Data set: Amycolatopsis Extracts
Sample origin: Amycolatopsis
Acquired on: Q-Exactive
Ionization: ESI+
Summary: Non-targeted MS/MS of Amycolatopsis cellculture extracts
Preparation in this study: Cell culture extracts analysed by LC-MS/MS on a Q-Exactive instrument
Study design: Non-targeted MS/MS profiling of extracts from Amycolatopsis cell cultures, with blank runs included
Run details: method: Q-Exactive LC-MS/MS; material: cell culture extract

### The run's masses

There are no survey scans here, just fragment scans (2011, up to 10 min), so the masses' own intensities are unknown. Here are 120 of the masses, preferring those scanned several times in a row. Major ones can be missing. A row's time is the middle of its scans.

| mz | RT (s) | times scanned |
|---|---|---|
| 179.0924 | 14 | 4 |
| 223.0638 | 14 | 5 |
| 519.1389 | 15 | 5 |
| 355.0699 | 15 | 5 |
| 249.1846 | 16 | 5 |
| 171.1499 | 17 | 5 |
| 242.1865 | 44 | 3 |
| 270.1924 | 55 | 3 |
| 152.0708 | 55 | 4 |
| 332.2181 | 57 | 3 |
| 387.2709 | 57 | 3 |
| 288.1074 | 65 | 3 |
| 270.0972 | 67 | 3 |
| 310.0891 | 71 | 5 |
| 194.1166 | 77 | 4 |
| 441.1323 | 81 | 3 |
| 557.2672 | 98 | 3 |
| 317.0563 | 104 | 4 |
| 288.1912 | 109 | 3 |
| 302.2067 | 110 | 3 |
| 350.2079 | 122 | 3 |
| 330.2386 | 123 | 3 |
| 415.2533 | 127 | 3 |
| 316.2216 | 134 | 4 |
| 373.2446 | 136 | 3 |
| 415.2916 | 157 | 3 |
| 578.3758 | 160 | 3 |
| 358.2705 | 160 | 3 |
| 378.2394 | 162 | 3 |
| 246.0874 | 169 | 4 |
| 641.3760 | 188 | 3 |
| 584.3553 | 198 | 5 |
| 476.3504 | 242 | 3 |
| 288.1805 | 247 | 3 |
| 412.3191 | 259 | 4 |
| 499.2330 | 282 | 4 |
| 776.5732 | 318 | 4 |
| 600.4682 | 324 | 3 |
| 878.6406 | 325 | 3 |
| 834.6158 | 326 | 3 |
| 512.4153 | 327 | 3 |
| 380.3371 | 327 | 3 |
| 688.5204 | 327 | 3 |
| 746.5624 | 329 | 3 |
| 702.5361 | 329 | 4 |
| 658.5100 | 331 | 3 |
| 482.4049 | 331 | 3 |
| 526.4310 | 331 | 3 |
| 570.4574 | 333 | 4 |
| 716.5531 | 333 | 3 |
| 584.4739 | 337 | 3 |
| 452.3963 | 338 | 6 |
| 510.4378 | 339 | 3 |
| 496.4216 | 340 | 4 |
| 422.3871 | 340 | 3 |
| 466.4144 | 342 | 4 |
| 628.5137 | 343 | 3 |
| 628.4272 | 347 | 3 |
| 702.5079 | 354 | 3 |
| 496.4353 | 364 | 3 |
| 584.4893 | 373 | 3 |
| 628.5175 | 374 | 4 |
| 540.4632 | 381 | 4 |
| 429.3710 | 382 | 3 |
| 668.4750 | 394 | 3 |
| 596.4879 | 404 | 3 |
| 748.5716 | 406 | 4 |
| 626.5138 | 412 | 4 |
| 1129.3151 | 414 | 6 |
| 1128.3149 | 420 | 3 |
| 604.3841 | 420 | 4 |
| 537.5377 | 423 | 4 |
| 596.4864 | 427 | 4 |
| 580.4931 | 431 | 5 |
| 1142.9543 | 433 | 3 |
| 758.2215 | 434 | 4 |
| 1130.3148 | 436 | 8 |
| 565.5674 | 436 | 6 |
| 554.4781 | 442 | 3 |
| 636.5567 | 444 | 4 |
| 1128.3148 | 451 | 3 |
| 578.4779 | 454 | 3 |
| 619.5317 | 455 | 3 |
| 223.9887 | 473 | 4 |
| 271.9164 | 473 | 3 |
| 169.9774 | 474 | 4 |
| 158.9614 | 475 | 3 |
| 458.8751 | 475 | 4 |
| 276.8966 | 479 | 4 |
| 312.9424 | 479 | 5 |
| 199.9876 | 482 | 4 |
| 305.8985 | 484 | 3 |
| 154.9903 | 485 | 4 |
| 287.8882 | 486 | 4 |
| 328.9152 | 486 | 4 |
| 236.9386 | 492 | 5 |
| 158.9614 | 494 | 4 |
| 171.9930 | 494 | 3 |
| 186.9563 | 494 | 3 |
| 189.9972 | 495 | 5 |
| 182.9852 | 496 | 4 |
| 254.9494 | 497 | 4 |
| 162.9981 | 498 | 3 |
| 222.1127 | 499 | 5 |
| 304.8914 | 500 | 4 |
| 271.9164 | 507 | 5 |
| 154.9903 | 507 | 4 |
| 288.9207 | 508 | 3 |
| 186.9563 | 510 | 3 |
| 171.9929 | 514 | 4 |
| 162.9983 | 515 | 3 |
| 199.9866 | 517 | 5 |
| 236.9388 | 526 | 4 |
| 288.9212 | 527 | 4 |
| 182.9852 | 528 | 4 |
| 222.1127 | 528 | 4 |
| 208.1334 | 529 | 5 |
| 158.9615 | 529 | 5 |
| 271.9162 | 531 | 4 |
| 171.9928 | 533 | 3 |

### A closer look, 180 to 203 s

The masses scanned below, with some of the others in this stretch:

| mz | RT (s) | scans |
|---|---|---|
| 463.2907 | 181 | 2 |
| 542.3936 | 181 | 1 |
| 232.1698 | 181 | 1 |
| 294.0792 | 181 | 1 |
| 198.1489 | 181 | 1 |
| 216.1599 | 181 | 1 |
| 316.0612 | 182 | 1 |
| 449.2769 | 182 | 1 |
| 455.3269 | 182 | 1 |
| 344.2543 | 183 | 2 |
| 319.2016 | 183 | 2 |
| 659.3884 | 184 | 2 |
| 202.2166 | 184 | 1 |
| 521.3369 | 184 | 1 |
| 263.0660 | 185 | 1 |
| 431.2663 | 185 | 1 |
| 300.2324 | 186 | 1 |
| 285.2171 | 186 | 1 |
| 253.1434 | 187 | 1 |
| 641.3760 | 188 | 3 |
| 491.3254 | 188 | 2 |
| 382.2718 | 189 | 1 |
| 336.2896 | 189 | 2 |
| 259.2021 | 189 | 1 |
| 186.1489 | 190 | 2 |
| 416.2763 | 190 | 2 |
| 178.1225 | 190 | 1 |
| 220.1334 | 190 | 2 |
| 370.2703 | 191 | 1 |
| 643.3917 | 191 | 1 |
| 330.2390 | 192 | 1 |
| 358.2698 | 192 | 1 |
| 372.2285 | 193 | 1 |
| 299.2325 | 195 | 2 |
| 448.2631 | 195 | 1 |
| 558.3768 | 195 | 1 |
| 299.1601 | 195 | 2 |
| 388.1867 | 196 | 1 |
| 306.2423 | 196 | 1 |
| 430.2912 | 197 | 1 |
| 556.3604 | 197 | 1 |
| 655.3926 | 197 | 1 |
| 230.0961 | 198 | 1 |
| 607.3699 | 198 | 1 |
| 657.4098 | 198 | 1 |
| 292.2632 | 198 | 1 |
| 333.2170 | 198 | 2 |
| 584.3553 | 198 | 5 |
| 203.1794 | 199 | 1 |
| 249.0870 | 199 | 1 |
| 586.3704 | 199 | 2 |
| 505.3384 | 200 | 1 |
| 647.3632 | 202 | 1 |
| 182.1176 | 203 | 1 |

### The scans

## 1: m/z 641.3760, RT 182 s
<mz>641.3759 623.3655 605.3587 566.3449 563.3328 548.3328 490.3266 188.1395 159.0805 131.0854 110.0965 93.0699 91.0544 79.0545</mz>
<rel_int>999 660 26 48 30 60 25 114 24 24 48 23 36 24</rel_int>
Precursor loses H2O to 623.3655. Low-mass fragments fit 110.0965 C7H12N+, 91.0544 C7H7+. Candidate ion formulas, none certain: C31H53N4O10+ 0.31. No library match.

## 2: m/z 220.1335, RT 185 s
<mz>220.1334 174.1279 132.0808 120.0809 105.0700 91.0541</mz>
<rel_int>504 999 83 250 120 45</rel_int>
Composition C13H18NO2+; not identified further. Estimated probability 1.00.
Peak assignments: 220.1334: precursor; 174.1279: C12H16N+ (loss of CH2O2); 132.0808: C9H10N+ (loss of C4H8O2); 120.0809: C8H10N+; 105.0700: C8H9+; 91.0541: C7H7+

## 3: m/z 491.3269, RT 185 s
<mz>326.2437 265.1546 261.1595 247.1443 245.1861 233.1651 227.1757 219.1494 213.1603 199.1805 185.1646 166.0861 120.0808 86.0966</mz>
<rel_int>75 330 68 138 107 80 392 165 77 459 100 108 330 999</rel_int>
Low-mass fragments fit 120.0808 C8H10N+, 86.0966 C5H12N+. Commonly read as 120.0808 (phenylalanine immonium), 86.0966 (leucine or isoleucine immonium), though other structures fit. Candidate ion formulas, none certain: C31H43N2O3+ 0.37. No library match.

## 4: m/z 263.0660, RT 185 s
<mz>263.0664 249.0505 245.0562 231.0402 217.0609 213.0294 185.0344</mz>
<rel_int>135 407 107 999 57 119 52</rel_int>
C12H11N2O5+; most likely C12H10N2O5 as [M+H]+. No structure assigned. Estimated probability 0.97.
Peak assignments: 263.0664: precursor; 249.0505: C11H9N2O5+ (loss of CH2); 245.0562: C12H9N2O4+ (loss of H2O); 231.0402: C11H7N2O4+ (loss of CH4O); 217.0609: C11H9N2O3+ (loss of CH2O2)

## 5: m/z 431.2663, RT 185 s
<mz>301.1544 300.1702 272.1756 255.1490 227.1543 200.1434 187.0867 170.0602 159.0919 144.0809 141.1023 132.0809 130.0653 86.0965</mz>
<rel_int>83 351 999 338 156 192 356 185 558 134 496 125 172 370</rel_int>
Tentatively CCC(C)C(NC(=O)C(N)Cc1c[nH]c2ccccc12)C(=O)NC(CC(C)C)C(=O)O or a related isomer (C23H34N4O4, [M+H]+). Estimated probability 0.53.
Peak assignments: 301.1544: C17H21N2O3+; 300.1702: C17H22N3O2+; 272.1756: C16H22N3O+; 255.1490: C16H19N2O+; 227.1543: C15H19N2+; 200.1434: C14H18N+; 187.0867: C11H11N2O+; 170.0602: C11H8NO+; 159.0919: C10H11N2+; 144.0809: C10H10N+; 141.1023: C7H13N2O+; 132.0809: C9H10N+; 130.0653: C9H8N+; 86.0965: C5H12N+
Ranked candidates for C23H34N4O4 [M+H]+: CCC(C)C(NC(=O)C(N)Cc1c[nH]c2ccccc12)C(=O)NC(CC(C)C)C(=O)O, p=13%; CCC(C)C(NC(=O)C(CC(C)C)NC(=O)C(N)Cc1c[nH]c2ccccc12)C(=O)O, p=11%; CCC(C)C(NC(=O)C(NC(=O)C(N)Cc1c[nH]c2ccccc12)C(C)CC)C(=O)O, p=9%; CC(C)CC(NC(=O)C(CC(C)C)NC(=O)C(N)Cc1c[nH]c2ccccc12)C(=O)O, p=9%; other, p=58%

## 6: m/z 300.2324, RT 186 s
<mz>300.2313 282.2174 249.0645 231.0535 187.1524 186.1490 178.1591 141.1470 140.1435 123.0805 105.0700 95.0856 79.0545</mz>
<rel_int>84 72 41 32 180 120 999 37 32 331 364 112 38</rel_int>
Composition C20H30NO+; not identified further. Estimated probability 0.90.
Peak assignments: 300.2313: precursor; 178.1591: C12H20N+; 123.0805: C8H11O+; 105.0700: C8H9+; 95.0856: C7H11+
Ranked candidates for C20H29NO [M+H]+: 2-[2-(ethylamino)-2-adamantyl]-1-phenylethanol, CCNC1(CC(O)c2ccccc2)C2CC3CC(C2)CC1C3, p=13%; C#CC=CC1C(O)CCCC12CCCC(CCCC=C=C)N2 (in silico), p=3%; C#CC=CC1C(O)CCCC12CCCC(CCCCC#C)N2 (in silico), p=3%; other, p=81%

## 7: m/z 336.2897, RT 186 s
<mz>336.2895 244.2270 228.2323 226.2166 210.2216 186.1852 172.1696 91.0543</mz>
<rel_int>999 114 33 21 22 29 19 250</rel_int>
C21H38NO2+; most likely C21H38NO2 as [M]+. No structure assigned. Estimated probability 0.92. Likely class: Benzene and substituted derivatives.
Peak assignments: 336.2895: precursor; 244.2270: C14H30NO2+ (loss of C7H8); 228.2323: C14H30NO+; 226.2166: C14H28NO+; 210.2216: C14H28N+; 186.1852: C11H24NO+; 172.1696: C10H22NO+; 91.0543: C7H7+
Ranked candidates for C21H38NO2 [M]+: C[N+](C)(CCCCCCCCCCC(O)CO)Cc1ccccc1 (in silico), p=18%; other, p=82%

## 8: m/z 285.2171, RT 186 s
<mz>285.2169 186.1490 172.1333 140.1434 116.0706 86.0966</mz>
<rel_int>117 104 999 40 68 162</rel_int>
Composition C15H29N2O3+; not identified further. Estimated probability 1.00.
Peak assignments: 285.2169: precursor; 186.1490: C10H20NO2+ (loss of C5H9NO); 172.1333: C9H18NO2+; 140.1434: C9H18N+; 116.0706: C5H10NO2+; 86.0966: C5H12N+

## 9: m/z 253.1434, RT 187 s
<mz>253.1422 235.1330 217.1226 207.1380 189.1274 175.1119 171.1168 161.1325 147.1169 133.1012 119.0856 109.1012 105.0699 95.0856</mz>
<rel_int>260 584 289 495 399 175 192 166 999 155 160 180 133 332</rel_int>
Composition C14H21O4+; not identified further. Estimated probability 1.00.
Peak assignments: 253.1422: precursor; 235.1330: C14H19O3+ (loss of H2O); 217.1226: C14H17O2+ (loss of 2 H2O); 207.1380: C13H19O2+ (loss of CH2O2); 189.1274: C13H17O+ (loss of CH2O2 + H2O); 175.1119: C12H15O+ (loss of C2H6O3); 171.1168: C13H15+; 161.1325: C12H17+ (loss of C2H4O4); 147.1169: C11H15+; 133.1012: C10H13+; 119.0856: C9H11+; 109.1012: C8H13+; 105.0699: C8H9+; 95.0856: C7H11+

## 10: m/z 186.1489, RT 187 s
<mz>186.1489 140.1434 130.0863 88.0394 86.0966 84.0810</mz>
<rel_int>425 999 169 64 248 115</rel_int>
Composition C10H20NO2+; not identified further. Estimated probability 1.00. Likely class: Carboxylic acids and derivatives.
Peak assignments: 186.1489: precursor; 140.1434: C9H18N+ (loss of CH2O2); 130.0863: C6H12NO2+ (loss of C4H8); 88.0394: C3H6NO2+ (loss of C7H14); 86.0966: C5H12N+; 84.0810: C5H10N+

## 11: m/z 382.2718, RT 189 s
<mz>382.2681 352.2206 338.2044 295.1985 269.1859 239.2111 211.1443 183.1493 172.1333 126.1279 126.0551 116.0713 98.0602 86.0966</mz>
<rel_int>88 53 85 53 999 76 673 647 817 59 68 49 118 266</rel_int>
Ion formula probably C20H36N3O4+. A better scan would help confirm this. Estimated probability 0.70.
Peak assignments: 382.2681: precursor; 269.1859: C14H25N2O3+; 239.2111: C14H27N2O+; 211.1443: C11H19N2O2+; 183.1493: C10H19N2O+; 172.1333: C9H18NO2+; 126.1279: C8H16N+; 126.0551: C6H8NO2+; 116.0713: C5H10NO2+; 98.0602: C5H8NO+; 86.0966: C5H12N+
Ranked candidates for C20H35N3O4 [M+H]+: CCC(C)C(NC(=O)C(N)CC1CCCCC1)C(=O)N1CCCC1C(=O)O, p=11%; other, p=89%

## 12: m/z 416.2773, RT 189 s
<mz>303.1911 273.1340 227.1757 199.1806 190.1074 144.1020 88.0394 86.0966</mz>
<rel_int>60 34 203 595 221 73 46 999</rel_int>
C20H38N3O6+; most likely C20H37N3O6 as [M+H]+. No structure assigned. Estimated probability 0.97. Likely class: Polypeptides.
Peak assignments: 303.1911: C14H27N2O5+; 227.1757: C12H23N2O2+; 199.1806: C11H23N2O+; 190.1074: C8H16NO4+; 144.1020: C7H14NO2+; 88.0394: C3H6NO2+; 86.0966: C5H12N+

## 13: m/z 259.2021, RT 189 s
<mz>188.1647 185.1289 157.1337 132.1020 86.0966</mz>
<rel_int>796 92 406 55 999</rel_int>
C13H27N2O3+; most likely C13H26N2O3 as [M+H]+. No structure assigned. Estimated probability 0.99.
Peak assignments: 188.1647: C10H22NO2+ (loss of C3H5NO); 185.1289: C9H17N2O2+ (loss of C4H10O); 157.1337: C8H17N2O+; 132.1020: C6H14NO2+; 86.0966: C5H12N+

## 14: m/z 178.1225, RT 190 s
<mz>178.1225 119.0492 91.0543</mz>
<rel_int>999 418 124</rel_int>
Composition C11H16NO+; not identified further. Estimated probability 1.00.
Peak assignments: 178.1225: precursor; 119.0492: C8H7O+ (loss of C3H9N); 91.0543: C7H7+ (loss of C4H9NO)
Ranked candidates for C11H16NO [M]+: trimethyl(phenacyl)azanium, C[N+](C)(C)CC(=O)c1ccccc1, p=15%; (2-formylphenyl)methyl-trimethylazanium, C[N+](C)(C)Cc1ccccc1C=O, p=5%; other, p=80%

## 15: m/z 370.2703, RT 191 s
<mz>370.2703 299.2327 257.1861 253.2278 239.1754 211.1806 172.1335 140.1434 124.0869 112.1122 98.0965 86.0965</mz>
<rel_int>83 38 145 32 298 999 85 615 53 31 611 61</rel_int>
Ion formula probably C19H36N3O4+. A better scan would help confirm this. Estimated probability 0.78.
Peak assignments: 370.2703: precursor; 257.1861: C13H25N2O3+; 239.1754: C13H23N2O2+; 211.1806: C12H23N2O+; 172.1335: C9H18NO2+; 140.1434: C9H18N+; 124.0869: C6H10N3+; 98.0965: C6H12N+; 86.0965: C5H12N+

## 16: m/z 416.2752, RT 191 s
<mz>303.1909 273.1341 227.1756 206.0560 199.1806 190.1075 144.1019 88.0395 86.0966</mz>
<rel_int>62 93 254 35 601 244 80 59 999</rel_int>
C20H38N3O6+; most likely C20H37N3O6 as [M+H]+. No structure assigned. Estimated probability 0.97. Likely class: Polypeptides.
Peak assignments: 303.1909: C14H27N2O5+; 273.1341: C13H21O6+; 227.1756: C12H23N2O2+; 199.1806: C11H23N2O+; 190.1075: C8H16NO4+; 144.1019: C7H14NO2+; 88.0395: C3H6NO2+; 86.0966: C5H12N+

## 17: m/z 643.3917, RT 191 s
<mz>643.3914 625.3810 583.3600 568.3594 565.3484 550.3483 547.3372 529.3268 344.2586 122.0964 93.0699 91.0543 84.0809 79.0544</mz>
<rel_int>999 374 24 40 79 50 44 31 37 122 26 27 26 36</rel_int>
Precursor loses H2O to 625.3810, C2H5NO2 to 568.3594. Low-mass fragments fit 122.0964 C8H12N+, 93.0699 C7H9+, 91.0543 C7H7+, 84.0809 C5H10N+, 79.0544 C6H7+. Candidate ion formulas, none certain: C31H55N4O10+ 0.34. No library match.

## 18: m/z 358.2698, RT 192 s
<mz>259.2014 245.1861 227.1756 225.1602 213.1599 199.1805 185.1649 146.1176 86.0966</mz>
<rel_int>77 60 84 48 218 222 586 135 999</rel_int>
C18H36N3O4+; most likely C18H35N3O4 as [M+H]+. No structure assigned. Estimated probability 0.95. Likely class: Polypeptides.
Peak assignments: 259.2014: C13H27N2O3+ (loss of C5H9NO); 245.1861: C12H25N2O3+; 227.1756: C12H23N2O2+; 225.1602: C12H21N2O2+; 213.1599: C11H21N2O2+; 199.1805: C11H23N2O+; 185.1649: C10H21N2O+; 146.1176: C7H16NO2+; 86.0966: C5H12N+

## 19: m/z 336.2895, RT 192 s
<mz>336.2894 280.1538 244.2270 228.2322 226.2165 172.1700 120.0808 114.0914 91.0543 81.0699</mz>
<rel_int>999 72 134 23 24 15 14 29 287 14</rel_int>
C21H38NO2+; most likely C21H38NO2 as [M]+. No structure assigned. Estimated probability 0.89. Likely class: Benzene and substituted derivatives.
Peak assignments: 336.2894: precursor; 244.2270: C14H30NO2+ (loss of C7H8); 228.2322: C14H30NO+; 226.2165: C14H28NO+; 172.1700: C10H22NO+; 120.0808: C8H10N+; 114.0914: C6H12NO+; 91.0543: C7H7+; 81.0699: C6H9+
Ranked candidates for C21H38NO2 [M]+: C[N+](C)(CCCCCCCCCCC(O)CO)Cc1ccccc1 (in silico), p=18%; other, p=82%

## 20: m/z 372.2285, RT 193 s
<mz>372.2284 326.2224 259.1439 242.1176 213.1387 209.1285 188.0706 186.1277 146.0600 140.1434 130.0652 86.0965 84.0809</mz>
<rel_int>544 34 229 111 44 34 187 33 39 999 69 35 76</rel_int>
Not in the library, but it fragments like Leu-Trp (CC(C)CC(N)C(=O)NC(Cc1c[nH]c2ccccc12)C(=O)O) offset by +54.0470 = +C4H6. 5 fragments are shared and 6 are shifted. Formula C21H29N3O3, [M+H]+. The link is tentative.
Peak assignments: 372.2284: precursor; 259.1439: C15H19N2O2+; 242.1176: C15H16NO2+; 213.1387: C14H17N2+; 188.0706: C11H10NO2+; 186.1277: C13H16N+; 146.0600: C9H8NO+; 140.1434: C9H18N+; 130.0652: C9H8N+; 86.0965: C5H12N+

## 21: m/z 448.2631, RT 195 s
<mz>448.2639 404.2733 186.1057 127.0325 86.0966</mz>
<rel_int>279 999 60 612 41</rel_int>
Precursor loses CO2 to 404.2733. Candidate ion formulas, none certain: C24H38N3O3S+ 0.34. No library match.

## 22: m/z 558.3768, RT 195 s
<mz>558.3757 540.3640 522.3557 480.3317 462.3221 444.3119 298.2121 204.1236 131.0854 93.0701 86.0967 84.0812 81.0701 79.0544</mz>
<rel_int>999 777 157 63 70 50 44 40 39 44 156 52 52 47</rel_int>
Ion formula probably C31H53NNaO6+. Estimated probability 0.58.
Peak assignments: 558.3757: precursor; 540.3640: C31H51NNaO5+ (loss of H2O); 462.3221: C27H44NO5+ (loss of C4H9NaO); 444.3119: C27H42NO4+; 204.1236: C9H18NO4+; 131.0854: C10H11+; 93.0701: C7H9+; 86.0967: C5H12N+; 84.0812: C5H10N+; 81.0701: C6H9+; 79.0544: C6H7+

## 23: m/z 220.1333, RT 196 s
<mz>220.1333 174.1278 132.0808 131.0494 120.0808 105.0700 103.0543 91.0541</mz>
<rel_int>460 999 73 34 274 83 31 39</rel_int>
Composition C13H18NO2+; not identified further. Estimated probability 1.00. Likely class: Carboxylic acids and derivatives.
Peak assignments: 220.1333: precursor; 174.1278: C12H16N+ (loss of CH2O2); 132.0808: C9H10N+ (loss of C4H8O2); 120.0808: C8H10N+; 105.0700: C8H9+

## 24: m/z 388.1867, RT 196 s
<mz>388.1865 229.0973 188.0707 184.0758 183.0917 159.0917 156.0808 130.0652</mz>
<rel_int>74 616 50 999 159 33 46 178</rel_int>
Candidate ion formulas, none certain: C20H26N3O5+ 0.90. If right, neutral C20H25N3O5, [M+H]+. Assuming C20H26N3O5+: assigned ions: 229.0973 C13H13N2O2+, 188.0707 C11H10NO2+, 184.0758 C12H10NO+, 183.0917 C12H11N2+, 156.0808 C11H10N+, 130.0652 C9H8N+. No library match.

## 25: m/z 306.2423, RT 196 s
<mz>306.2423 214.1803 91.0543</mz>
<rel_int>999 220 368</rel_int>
C19H32NO2+; most likely C19H32NO2 as [M]+. No structure assigned. Estimated probability 0.87.
Peak assignments: 306.2423: precursor; 214.1803: C12H24NO2+ (loss of C7H8); 91.0543: C7H7+
Ranked candidates: C[N+](C)(CCCCCCCCCC(=O)O)Cc1ccccc1 as [M]+ (in silico), p=16%; O=C(O)CCCCCCCCCCCNCc1ccccc1 as [M+H]+ (in silico), p=3%; other, p=81%

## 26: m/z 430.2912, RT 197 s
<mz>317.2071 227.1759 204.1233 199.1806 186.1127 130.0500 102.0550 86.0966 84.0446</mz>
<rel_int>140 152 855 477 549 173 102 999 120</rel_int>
Candidate ion formulas, none certain: C21H40N3O6+ 0.73. If right, neutral C21H39N3O6, [M+H]+. Assuming C21H40N3O6+: fragment formulas: 317.2071 C15H29N2O5+, 227.1759 C12H23N2O2+, 204.1233 C9H18NO4+, 199.1806 C11H23N2O+, 186.1127 C9H16NO3+, 130.0500 C5H8NO3+, 102.0550 C4H8NO2+, 86.0966 C5H12N+, 84.0446 C4H6NO+. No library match.

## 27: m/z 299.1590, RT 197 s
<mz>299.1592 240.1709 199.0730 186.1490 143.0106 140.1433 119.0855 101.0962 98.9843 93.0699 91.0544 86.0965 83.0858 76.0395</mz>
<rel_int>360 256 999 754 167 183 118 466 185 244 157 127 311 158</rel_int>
Low-mass fragments fit 140.1433 C9H18N+, 119.0855 C9H11+, 101.0962 C6H13O+, 93.0699 C7H9+, 91.0544 C7H7+, 86.0965 C5H12N+, 83.0858 C6H11+, 76.0395 C2H6NO2+. Commonly read as 91.0544 (benzyl or tropylium), though other structures fit. Formula: undetermined. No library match.

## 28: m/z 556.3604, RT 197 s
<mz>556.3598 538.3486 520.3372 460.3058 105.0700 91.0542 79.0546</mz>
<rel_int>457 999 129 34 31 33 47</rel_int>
C28H50N3O8+; most likely C28H49N3O8 as [M+H]+. No structure assigned. Estimated probability 0.77.
Peak assignments: 556.3598: precursor; 538.3486: C28H48N3O7+ (loss of H2O); 520.3372: C28H46N3O6+ (loss of 2 H2O); 79.0546: C6H7+

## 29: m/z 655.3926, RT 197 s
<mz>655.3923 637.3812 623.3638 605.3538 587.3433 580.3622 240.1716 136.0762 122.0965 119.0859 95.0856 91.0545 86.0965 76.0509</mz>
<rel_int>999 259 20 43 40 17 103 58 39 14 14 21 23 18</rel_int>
Precursor loses H2O to 637.3812. Low-mass fragments fit 136.0762 C8H10NO+, 122.0965 C8H12N+, 119.0859 C9H11+, 95.0856 C7H11+, 91.0545 C7H7+, 86.0965 C5H12N+. Commonly read as 136.0762 (tyrosine immonium), though other structures fit. Candidate ion formulas, none certain: C32H55N4O10+ 0.13; C35H56N2NaO8+ 0.12. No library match.

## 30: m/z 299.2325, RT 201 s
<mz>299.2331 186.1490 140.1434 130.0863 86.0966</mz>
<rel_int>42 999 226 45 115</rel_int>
Candidate ion formulas, none certain: C16H31N2O3+ 0.88. If right, neutral C16H30N2O3, [M+H]+. Assuming C16H31N2O3+: fragment formulas: 186.1490 C10H20NO2+, 140.1434 C9H18N+, 130.0863 C6H12NO2+, 86.0966 C5H12N+. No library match.

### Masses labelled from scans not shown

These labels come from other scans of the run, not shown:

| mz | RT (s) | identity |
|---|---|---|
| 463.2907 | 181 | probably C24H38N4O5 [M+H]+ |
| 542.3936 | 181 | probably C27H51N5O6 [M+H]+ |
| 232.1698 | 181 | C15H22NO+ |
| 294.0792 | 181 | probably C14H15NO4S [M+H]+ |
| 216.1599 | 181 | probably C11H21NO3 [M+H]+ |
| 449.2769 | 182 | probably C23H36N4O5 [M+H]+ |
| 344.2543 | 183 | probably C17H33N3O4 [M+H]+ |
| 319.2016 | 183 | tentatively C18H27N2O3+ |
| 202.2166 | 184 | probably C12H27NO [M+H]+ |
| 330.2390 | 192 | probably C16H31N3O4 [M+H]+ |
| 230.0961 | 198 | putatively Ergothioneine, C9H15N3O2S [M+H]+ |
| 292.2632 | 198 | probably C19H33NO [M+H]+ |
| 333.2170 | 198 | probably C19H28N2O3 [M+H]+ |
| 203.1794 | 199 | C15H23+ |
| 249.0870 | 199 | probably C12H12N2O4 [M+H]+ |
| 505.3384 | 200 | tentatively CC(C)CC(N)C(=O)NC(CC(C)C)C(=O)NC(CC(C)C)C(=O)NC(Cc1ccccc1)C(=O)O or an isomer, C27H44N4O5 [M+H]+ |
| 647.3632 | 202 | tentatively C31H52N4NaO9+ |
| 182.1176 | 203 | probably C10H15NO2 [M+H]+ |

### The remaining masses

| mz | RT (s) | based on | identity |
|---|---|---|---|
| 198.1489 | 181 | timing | probably [M+H-H2O]+ of the molecule that gives 216.1599 (C11H21NO3) |
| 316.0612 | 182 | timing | probably [M+Na]+ of the molecule that gives 294.0792 (C14H15NO4S) |
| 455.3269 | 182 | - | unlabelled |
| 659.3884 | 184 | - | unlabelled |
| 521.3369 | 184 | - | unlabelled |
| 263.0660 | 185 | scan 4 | probably C12H10N2O5 [M+H]+ |
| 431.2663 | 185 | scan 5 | tentatively CCC(C)C(NC(=O)C(N)Cc1c[nH]c2ccccc12)C(=O)NC(CC(C)C)C(=O)O or an isomer, C23H34N4O4 [M+H]+ |
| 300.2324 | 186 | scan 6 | C20H30NO+ |
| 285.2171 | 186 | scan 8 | C15H29N2O3+ |
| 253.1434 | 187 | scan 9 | C14H21O4+ |
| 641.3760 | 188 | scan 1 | unlabelled |
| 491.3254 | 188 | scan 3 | unlabelled |
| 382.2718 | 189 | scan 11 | tentatively C20H36N3O4+ |
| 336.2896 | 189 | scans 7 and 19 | probably C21H38NO2 [M]+ |
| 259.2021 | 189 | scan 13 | probably C13H26N2O3 [M+H]+ |
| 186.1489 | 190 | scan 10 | C10H20NO2+ |
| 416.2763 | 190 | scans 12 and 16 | probably C20H37N3O6 [M+H]+ |
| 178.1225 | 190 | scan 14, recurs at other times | C11H16NO+ (perhaps background, or a peak's tail) |
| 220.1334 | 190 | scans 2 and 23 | C13H18NO2+ |
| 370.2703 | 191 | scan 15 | tentatively C19H36N3O4+ |
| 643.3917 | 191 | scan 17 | unlabelled |
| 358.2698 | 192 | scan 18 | probably C18H35N3O4 [M+H]+ |
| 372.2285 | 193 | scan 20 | probably C21H29N3O3 [M+H]+ |
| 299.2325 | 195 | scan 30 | unlabelled |
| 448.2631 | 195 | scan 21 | unlabelled |
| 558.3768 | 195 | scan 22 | tentatively C31H53NNaO6+ |
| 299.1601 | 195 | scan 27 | unlabelled |
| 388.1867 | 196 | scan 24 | unlabelled |
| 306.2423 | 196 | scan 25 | probably C19H32NO2 [M]+ |
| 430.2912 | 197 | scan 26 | unlabelled |
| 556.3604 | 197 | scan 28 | probably C28H49N3O8 [M+H]+ |
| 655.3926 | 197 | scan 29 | unlabelled |
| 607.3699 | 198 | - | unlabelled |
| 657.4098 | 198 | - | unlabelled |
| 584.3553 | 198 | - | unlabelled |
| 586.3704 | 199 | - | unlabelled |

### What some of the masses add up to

- At 181 s, 2 masses probably come from one molecule, C14H15NO4S: 294.0792 [M+H]+ and 316.0612 [M+Na]+.
- At 181 s, 2 masses probably come from one molecule, C11H21NO3: 216.1599 [M+H]+ and 198.1489 [M+H-H2O]+.